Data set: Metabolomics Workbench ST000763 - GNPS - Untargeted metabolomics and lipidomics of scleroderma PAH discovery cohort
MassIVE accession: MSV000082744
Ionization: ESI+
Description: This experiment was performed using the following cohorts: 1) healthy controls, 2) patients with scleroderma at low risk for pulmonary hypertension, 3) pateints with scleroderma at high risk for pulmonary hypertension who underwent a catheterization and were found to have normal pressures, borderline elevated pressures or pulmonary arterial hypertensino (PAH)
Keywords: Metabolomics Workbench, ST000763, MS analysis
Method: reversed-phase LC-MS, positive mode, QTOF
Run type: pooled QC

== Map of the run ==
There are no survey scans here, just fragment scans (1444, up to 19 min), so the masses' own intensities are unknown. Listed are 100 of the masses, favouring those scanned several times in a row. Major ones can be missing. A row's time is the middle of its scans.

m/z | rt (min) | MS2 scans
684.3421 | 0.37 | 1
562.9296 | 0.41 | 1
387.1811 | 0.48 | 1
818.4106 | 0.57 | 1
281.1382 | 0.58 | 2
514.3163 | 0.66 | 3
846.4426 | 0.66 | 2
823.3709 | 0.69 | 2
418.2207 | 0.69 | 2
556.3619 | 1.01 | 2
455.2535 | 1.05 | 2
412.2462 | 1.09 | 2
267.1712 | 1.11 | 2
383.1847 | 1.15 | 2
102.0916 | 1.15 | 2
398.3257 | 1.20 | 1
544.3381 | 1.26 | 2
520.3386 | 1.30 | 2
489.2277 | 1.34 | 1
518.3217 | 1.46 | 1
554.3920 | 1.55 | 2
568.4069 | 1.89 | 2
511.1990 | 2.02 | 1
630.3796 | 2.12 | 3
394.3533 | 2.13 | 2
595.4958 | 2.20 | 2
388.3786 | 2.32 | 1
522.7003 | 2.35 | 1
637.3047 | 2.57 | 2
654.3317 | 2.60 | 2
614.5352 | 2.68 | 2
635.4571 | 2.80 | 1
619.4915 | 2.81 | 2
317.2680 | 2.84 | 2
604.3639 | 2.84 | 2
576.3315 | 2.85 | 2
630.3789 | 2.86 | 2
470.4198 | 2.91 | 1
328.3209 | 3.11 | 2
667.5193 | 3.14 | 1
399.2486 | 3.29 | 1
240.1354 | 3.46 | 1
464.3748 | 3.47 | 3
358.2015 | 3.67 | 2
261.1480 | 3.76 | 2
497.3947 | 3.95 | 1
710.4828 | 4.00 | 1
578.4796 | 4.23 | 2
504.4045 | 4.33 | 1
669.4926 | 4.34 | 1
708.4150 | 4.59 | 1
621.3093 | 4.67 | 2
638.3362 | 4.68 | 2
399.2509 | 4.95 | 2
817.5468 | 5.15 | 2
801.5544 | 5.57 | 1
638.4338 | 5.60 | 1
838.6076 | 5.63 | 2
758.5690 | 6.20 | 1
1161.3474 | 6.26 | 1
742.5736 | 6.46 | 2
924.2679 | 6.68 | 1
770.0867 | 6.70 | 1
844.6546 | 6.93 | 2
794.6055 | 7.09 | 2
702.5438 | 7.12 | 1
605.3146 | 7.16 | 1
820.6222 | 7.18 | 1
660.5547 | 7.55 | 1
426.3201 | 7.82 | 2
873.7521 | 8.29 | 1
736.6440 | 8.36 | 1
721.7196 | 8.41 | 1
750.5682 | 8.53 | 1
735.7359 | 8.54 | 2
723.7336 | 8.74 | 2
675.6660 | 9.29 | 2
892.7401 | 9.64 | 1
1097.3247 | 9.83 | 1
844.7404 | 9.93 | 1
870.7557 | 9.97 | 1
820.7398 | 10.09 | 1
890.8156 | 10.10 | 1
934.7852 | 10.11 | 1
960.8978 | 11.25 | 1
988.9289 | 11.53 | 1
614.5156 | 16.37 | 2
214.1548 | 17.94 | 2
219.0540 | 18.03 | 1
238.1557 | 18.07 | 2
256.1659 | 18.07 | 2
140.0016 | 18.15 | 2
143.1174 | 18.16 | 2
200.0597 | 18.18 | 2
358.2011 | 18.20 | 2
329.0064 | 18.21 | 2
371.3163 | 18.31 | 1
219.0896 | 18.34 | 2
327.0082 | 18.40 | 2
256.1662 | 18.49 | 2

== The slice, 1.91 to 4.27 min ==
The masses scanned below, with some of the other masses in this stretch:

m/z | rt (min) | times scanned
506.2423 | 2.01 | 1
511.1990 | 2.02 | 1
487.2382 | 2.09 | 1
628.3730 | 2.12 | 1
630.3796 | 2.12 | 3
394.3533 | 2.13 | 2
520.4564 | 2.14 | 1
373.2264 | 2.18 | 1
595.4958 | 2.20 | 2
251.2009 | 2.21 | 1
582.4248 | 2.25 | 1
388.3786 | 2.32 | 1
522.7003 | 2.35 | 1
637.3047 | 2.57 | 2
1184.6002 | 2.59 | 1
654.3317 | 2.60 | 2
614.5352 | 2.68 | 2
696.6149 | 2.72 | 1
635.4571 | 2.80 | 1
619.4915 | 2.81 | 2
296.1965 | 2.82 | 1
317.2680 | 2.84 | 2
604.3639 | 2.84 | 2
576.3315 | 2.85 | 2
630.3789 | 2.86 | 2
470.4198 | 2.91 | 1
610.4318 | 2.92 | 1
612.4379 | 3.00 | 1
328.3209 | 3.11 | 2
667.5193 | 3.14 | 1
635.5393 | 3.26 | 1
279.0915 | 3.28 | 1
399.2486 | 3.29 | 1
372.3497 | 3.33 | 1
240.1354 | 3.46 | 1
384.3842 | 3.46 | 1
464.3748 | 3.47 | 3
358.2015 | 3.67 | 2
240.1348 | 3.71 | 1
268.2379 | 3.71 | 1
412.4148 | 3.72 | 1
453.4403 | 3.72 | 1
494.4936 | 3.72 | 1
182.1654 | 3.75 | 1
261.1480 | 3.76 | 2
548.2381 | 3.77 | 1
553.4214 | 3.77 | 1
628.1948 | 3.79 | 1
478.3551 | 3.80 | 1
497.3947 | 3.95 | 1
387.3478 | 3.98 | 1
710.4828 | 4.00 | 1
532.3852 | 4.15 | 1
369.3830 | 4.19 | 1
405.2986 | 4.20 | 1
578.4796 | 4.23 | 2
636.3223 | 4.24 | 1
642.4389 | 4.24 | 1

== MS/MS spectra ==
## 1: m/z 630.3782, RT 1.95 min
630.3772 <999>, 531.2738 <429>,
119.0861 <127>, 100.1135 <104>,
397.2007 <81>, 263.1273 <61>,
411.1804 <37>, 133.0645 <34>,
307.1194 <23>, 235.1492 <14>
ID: Small ions: 119.0861 C9H11+, 100.1135 C6H14N+. Ranked ion formulas (unconfirmed): C32H57NO9P+, score 0.25; C39H52NO6+, score 0.11.

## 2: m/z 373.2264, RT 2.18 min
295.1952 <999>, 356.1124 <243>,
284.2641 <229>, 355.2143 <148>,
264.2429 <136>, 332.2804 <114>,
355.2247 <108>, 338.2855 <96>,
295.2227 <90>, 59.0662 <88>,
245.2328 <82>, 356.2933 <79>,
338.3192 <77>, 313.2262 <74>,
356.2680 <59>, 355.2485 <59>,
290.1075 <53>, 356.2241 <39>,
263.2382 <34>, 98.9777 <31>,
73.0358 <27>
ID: Mass differences fit H2O to 355.2143. Ranked ion formulas (unconfirmed): C17H33N4O3S+, score 0.17.

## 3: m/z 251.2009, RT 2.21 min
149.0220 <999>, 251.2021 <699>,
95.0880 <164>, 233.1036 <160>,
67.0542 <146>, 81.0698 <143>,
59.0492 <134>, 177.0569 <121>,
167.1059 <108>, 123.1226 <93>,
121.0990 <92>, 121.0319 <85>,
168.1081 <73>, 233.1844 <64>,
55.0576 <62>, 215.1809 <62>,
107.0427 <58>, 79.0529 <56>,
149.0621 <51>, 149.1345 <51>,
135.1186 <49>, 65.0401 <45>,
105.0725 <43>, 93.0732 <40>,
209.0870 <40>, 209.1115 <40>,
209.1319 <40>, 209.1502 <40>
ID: Best ion formula, uncertain: C16H27O2+.

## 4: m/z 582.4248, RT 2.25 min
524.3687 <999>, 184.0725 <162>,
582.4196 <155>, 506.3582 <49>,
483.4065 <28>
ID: Unknown.

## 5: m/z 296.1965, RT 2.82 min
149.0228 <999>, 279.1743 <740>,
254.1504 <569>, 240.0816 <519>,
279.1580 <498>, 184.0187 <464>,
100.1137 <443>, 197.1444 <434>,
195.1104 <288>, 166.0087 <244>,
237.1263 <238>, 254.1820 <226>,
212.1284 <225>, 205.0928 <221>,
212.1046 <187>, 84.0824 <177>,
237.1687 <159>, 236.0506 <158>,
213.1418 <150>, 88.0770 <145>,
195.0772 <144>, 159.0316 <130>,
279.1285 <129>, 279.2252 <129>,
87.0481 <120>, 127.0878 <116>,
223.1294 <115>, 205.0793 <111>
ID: Mass differences fit C3H6 to 254.1504. Small ions: 127.0878 C6H11N2O+, 88.0770 C4H10NO+.

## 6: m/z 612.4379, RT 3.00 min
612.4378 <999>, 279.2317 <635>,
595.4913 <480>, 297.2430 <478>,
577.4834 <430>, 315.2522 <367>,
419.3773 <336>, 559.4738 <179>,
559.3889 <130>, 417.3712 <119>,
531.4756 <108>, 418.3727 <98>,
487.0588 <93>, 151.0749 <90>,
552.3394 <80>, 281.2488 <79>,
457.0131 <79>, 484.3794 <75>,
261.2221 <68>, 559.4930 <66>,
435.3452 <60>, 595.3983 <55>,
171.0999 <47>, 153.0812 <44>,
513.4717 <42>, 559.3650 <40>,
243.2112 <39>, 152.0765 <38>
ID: Best ion formula, uncertain: C34H60NO8+. What was isolated is the M+2 isotope of that ion.

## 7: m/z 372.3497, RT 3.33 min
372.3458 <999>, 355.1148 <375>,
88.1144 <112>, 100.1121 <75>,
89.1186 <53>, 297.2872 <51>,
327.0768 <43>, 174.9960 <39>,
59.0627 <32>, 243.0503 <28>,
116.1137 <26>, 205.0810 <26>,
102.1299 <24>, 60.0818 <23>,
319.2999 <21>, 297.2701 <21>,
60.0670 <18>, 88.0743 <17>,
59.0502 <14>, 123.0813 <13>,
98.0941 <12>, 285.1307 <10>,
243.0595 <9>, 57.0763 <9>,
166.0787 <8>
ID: Best ion formula, uncertain: C22H46NO3+. This scan alone may not settle the call.

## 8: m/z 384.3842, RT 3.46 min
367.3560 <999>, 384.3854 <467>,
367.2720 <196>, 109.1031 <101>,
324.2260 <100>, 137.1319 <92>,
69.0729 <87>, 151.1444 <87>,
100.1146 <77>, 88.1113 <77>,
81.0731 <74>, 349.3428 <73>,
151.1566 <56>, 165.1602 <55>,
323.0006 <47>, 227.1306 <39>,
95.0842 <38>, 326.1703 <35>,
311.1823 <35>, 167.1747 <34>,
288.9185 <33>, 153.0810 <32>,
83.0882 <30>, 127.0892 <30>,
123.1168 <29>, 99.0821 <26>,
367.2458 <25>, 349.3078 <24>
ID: The ion is C24H50NO2+.
Assigned peaks: 384.3854: C24H50NO2+ precursor | 367.3560: C24H47O2+ (loss of NH3) | 137.1319: C10H17+

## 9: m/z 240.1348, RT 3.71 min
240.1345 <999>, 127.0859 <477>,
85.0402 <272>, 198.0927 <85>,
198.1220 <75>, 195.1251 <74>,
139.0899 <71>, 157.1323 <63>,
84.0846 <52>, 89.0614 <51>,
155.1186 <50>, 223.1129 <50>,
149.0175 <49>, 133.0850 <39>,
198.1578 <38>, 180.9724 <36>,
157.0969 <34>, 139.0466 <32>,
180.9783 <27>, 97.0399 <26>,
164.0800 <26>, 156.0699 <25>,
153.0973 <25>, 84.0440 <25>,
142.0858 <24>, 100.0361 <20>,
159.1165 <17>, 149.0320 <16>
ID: Best ion formula, uncertain: C11H18N3O3+.
Ranked candidates for C11H17N3O3 [M+H]+: COCc1cc(C(=O)N2CC(C)C(N)C2)no1 (0.10) | not listed (0.90)
Assigned peaks: 240.1345: C11H18N3O3+ precursor | 157.0969: C7H13N2O2+ (loss of C4H5NO) | 155.1186: C8H15N2O+ (loss of C3H3NO2) | 142.0858: C7H12NO2+ (loss of C4H6N2O) | 127.0859: C6H11N2O+ (loss of C5H7NO2) | 97.0399: C4H5N2O+ (loss of C7H13NO2) | 85.0402: C3H5N2O+ (loss of C8H13NO2) | 84.0440: C4H6NO+ (loss of C7H12N2O2)

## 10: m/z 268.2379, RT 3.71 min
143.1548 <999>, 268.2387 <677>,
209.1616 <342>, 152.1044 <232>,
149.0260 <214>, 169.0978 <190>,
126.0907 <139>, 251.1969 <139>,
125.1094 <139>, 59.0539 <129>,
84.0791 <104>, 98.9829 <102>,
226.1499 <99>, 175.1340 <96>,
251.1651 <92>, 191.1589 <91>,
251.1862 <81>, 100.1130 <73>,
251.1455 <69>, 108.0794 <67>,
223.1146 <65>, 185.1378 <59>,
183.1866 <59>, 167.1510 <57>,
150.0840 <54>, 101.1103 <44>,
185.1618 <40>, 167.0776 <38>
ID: Small ions: 143.1548 C8H19N2+, 100.1130 C6H14N+.

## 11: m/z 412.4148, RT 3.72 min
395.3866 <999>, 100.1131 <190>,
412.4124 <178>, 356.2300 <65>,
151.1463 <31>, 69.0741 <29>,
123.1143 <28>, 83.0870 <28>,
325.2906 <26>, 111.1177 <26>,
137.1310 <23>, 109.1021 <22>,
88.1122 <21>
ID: C26H54NO2+; most likely C26H53NO2 as [M+H]+. No structure assigned.
Ranked candidates for C26H53NO2 [M+H]+: N-(1-hydroxyhexan-2-yl)icosanamide, CCCCCCCCCCCCCCCCCCCC(=O)NC(CO)CCCC (0.11) | 2-aminoethyl tetracosanoate, CCCCCCCCCCCCCCCCCCCCCCCC(=O)OCCN (0.04) | CCCCCCCCCCCCCCCCCCCC(=O)NCCCCCCO (in silico) (0.04) | not listed (0.81)
Assigned peaks: 412.4124: C26H54NO2+ precursor | 395.3866: C26H51O2+ (loss of NH3) | 100.1131: C6H14N+

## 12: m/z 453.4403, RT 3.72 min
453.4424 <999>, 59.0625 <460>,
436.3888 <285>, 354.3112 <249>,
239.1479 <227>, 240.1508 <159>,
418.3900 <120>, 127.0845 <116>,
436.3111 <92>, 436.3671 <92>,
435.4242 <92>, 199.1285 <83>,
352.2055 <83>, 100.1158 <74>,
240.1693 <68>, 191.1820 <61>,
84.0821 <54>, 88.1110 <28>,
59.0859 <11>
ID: The ion is C28H57N2O2+. Another ion of the same compound would help confirm this.

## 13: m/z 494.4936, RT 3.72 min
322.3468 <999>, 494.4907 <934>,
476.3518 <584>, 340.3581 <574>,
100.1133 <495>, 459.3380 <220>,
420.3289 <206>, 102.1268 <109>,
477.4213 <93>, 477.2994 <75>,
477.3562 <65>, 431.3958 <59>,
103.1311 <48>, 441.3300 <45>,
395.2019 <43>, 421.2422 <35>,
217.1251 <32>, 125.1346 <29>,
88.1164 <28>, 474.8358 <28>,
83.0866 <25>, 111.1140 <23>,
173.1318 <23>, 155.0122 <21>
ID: Best ion formula, uncertain: C32H64NO2+.
Assigned peaks: 494.4907: C32H64NO2+ precursor | 340.3581: C22H46NO+ (loss of C10H18O) | 322.3468: C22H44N+ (loss of C10H20O2) | 102.1268: C6H16N+ | 100.1133: C6H14N+

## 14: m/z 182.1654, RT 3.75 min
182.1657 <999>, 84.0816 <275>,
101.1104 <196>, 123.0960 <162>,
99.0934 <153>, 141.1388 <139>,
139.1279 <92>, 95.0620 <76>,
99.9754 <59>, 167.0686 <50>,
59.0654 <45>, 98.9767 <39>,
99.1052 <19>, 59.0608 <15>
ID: Best ion formula, uncertain: C10H20N3+.

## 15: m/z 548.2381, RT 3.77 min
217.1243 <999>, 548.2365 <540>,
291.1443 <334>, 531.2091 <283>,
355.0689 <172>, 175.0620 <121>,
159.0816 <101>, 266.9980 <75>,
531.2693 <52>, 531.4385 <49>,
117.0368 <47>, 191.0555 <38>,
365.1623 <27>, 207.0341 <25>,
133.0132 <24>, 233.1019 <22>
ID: Mass differences fit NH3 to 531.2091. Ranked ion formulas (unconfirmed): C21H42NO13S+, score 0.48.

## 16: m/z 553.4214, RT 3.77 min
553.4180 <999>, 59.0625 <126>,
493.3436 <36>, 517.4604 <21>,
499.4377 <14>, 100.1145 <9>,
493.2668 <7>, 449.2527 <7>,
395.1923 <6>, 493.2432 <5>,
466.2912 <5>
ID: Best ion formula, uncertain: C31H57N2O6+. Another ion of the same compound would help confirm this.

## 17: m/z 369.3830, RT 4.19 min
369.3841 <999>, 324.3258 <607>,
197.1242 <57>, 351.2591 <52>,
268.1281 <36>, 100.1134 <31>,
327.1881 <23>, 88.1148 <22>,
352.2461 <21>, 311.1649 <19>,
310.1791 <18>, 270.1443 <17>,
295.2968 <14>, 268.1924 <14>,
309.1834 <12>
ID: Likely Stearamidopropyl dimethylamine, CCCCCCCCCCCCCCCCCC(=O)NCCCN(C)C or a close isomer (C23H48N2O, [M+H]+). This scan alone may not settle the call.
Assigned peaks: 369.3841: C23H49N2O+ precursor | 324.3258: C21H42NO+ (loss of C2H7N) | 100.1134: C6H14N+

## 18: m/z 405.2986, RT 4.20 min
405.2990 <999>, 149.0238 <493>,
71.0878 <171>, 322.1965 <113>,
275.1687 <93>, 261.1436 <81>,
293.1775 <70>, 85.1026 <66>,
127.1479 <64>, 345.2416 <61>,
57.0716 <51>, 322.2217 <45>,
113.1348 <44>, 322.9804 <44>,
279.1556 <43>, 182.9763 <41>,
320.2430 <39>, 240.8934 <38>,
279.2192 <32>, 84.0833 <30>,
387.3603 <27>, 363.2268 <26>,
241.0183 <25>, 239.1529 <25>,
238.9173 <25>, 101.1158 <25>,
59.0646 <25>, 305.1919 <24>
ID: C25H41O4+; most likely C25H40O4 as [M+H]+. No structure assigned.
Ranked candidates for C25H40O4 [M+H]+: CC(C)CCCCCCOC(=O)c1ccccc1C(=O)OCCCCCC(C)C (0.11) | 2-(14-methylhexadecoxycarbonyl)benzoic acid, CCC(C)CCCCCCCCCCCCCOC(=O)c1ccccc1C(=O)O (0.05) | 2-O-nonyl 1-O-octyl benzene-1,2-dicarboxylate, CCCCCCCCCOC(=O)c1ccccc1C(=O)OCCCCCCCC (0.04) | 2-(15-methylhexadecoxycarbonyl)benzoic acid, CC(C)CCCCCCCCCCCCCCOC(=O)c1ccccc1C(=O)O (0.03) | not listed (0.77)
Assigned peaks: 405.2990: C25H41O4+ precursor | 345.2416: C22H33O3+ (loss of C3H8O) | 149.0238: C8H5O3+ | 127.1479: C9H19+ | 85.1026: C6H13+

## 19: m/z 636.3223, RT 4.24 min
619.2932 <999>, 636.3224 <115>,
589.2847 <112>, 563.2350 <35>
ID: Mass differences fit NH3 to 619.2932. Ranked ion formulas (unconfirmed): C42H42N3O3+, score 0.13.

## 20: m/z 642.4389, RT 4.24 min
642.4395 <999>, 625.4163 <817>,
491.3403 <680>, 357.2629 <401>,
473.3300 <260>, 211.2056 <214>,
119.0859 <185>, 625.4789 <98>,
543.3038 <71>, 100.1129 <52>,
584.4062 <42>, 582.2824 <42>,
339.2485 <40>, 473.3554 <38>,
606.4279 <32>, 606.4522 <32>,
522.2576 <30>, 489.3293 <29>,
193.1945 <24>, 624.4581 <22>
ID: Mass differences fit NH3 to 625.4163. Small ions: 119.0859 C9H11+, 100.1129 C6H14N+.

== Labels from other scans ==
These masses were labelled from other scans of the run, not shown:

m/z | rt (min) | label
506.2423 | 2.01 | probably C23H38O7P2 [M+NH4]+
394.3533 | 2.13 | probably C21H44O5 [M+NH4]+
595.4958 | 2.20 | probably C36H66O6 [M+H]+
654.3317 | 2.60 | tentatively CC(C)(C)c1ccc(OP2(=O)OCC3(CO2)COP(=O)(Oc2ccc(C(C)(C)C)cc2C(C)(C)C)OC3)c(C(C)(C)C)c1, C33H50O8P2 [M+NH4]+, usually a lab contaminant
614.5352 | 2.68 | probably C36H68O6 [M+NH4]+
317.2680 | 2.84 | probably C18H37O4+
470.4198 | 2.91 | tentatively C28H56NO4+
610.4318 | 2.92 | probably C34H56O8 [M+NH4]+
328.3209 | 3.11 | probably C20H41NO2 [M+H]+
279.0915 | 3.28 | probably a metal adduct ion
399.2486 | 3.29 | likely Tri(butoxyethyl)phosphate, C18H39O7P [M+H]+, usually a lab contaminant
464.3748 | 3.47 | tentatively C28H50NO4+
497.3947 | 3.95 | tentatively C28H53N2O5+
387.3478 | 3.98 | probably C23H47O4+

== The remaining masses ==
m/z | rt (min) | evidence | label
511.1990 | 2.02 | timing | probably [M+Na]+ of the molecule that gives 506.2423 (C23H38O7P2)
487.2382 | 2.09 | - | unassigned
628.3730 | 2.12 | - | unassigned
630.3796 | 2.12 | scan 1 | unassigned
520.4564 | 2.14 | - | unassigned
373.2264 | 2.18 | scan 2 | unassigned
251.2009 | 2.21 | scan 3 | tentatively C16H27O2+
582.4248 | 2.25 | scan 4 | unassigned
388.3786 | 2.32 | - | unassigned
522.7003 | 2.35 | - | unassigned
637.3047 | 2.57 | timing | probably [M+H]+ of the molecule that gives 654.3317 (C33H50O8P2), usually a lab contaminant
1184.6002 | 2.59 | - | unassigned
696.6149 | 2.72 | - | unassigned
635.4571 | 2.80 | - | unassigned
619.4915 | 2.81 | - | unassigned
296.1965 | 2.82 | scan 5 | unassigned
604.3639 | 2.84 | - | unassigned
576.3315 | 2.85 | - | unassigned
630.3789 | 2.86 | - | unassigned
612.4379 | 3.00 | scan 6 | perhaps an isotope peak of C34H60NO8+
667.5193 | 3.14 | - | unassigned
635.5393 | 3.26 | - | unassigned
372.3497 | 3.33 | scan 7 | tentatively C22H46NO3+
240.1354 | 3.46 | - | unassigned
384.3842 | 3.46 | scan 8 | C24H50NO2+
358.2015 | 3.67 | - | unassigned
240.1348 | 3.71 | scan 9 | tentatively C11H18N3O3+
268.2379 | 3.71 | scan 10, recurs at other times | unassigned (perhaps background, or a peak's tail)
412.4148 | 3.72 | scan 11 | probably C26H53NO2 [M+H]+
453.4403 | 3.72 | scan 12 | probably C28H57N2O2+
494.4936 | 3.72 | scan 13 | tentatively C32H64NO2+
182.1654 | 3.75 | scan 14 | tentatively C10H20N3+
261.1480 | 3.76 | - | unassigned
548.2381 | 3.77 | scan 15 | unassigned
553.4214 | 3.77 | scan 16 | tentatively C31H57N2O6+
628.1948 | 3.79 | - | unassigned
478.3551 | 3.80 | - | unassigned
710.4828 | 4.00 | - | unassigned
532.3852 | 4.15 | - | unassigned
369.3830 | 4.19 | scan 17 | likely Stearamidopropyl dimethylamine or an isomer, C23H48N2O [M+H]+, usually a lab contaminant
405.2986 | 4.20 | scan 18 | probably C25H40O4 [M+H]+
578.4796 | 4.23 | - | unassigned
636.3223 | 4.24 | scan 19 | unassigned
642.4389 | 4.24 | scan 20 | unassigned

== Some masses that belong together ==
- At 2.01 min, 2 masses probably come from one molecule, C23H38O7P2: 506.2423 [M+NH4]+ and 511.1990 [M+Na]+.
- At 2.60 min, 2 masses probably come from one molecule, tentatively CC(C)(C)c1ccc(OP2(=O)OCC3(CO2)COP(=O)(Oc2ccc(C(C)(C)C)cc2C(C)(C)C)OC3)c(C(C)(C)C)c1 (C33H50O8P2), usually a lab contaminant: 654.3317 [M+NH4]+ and 637.3047 [M+H]+.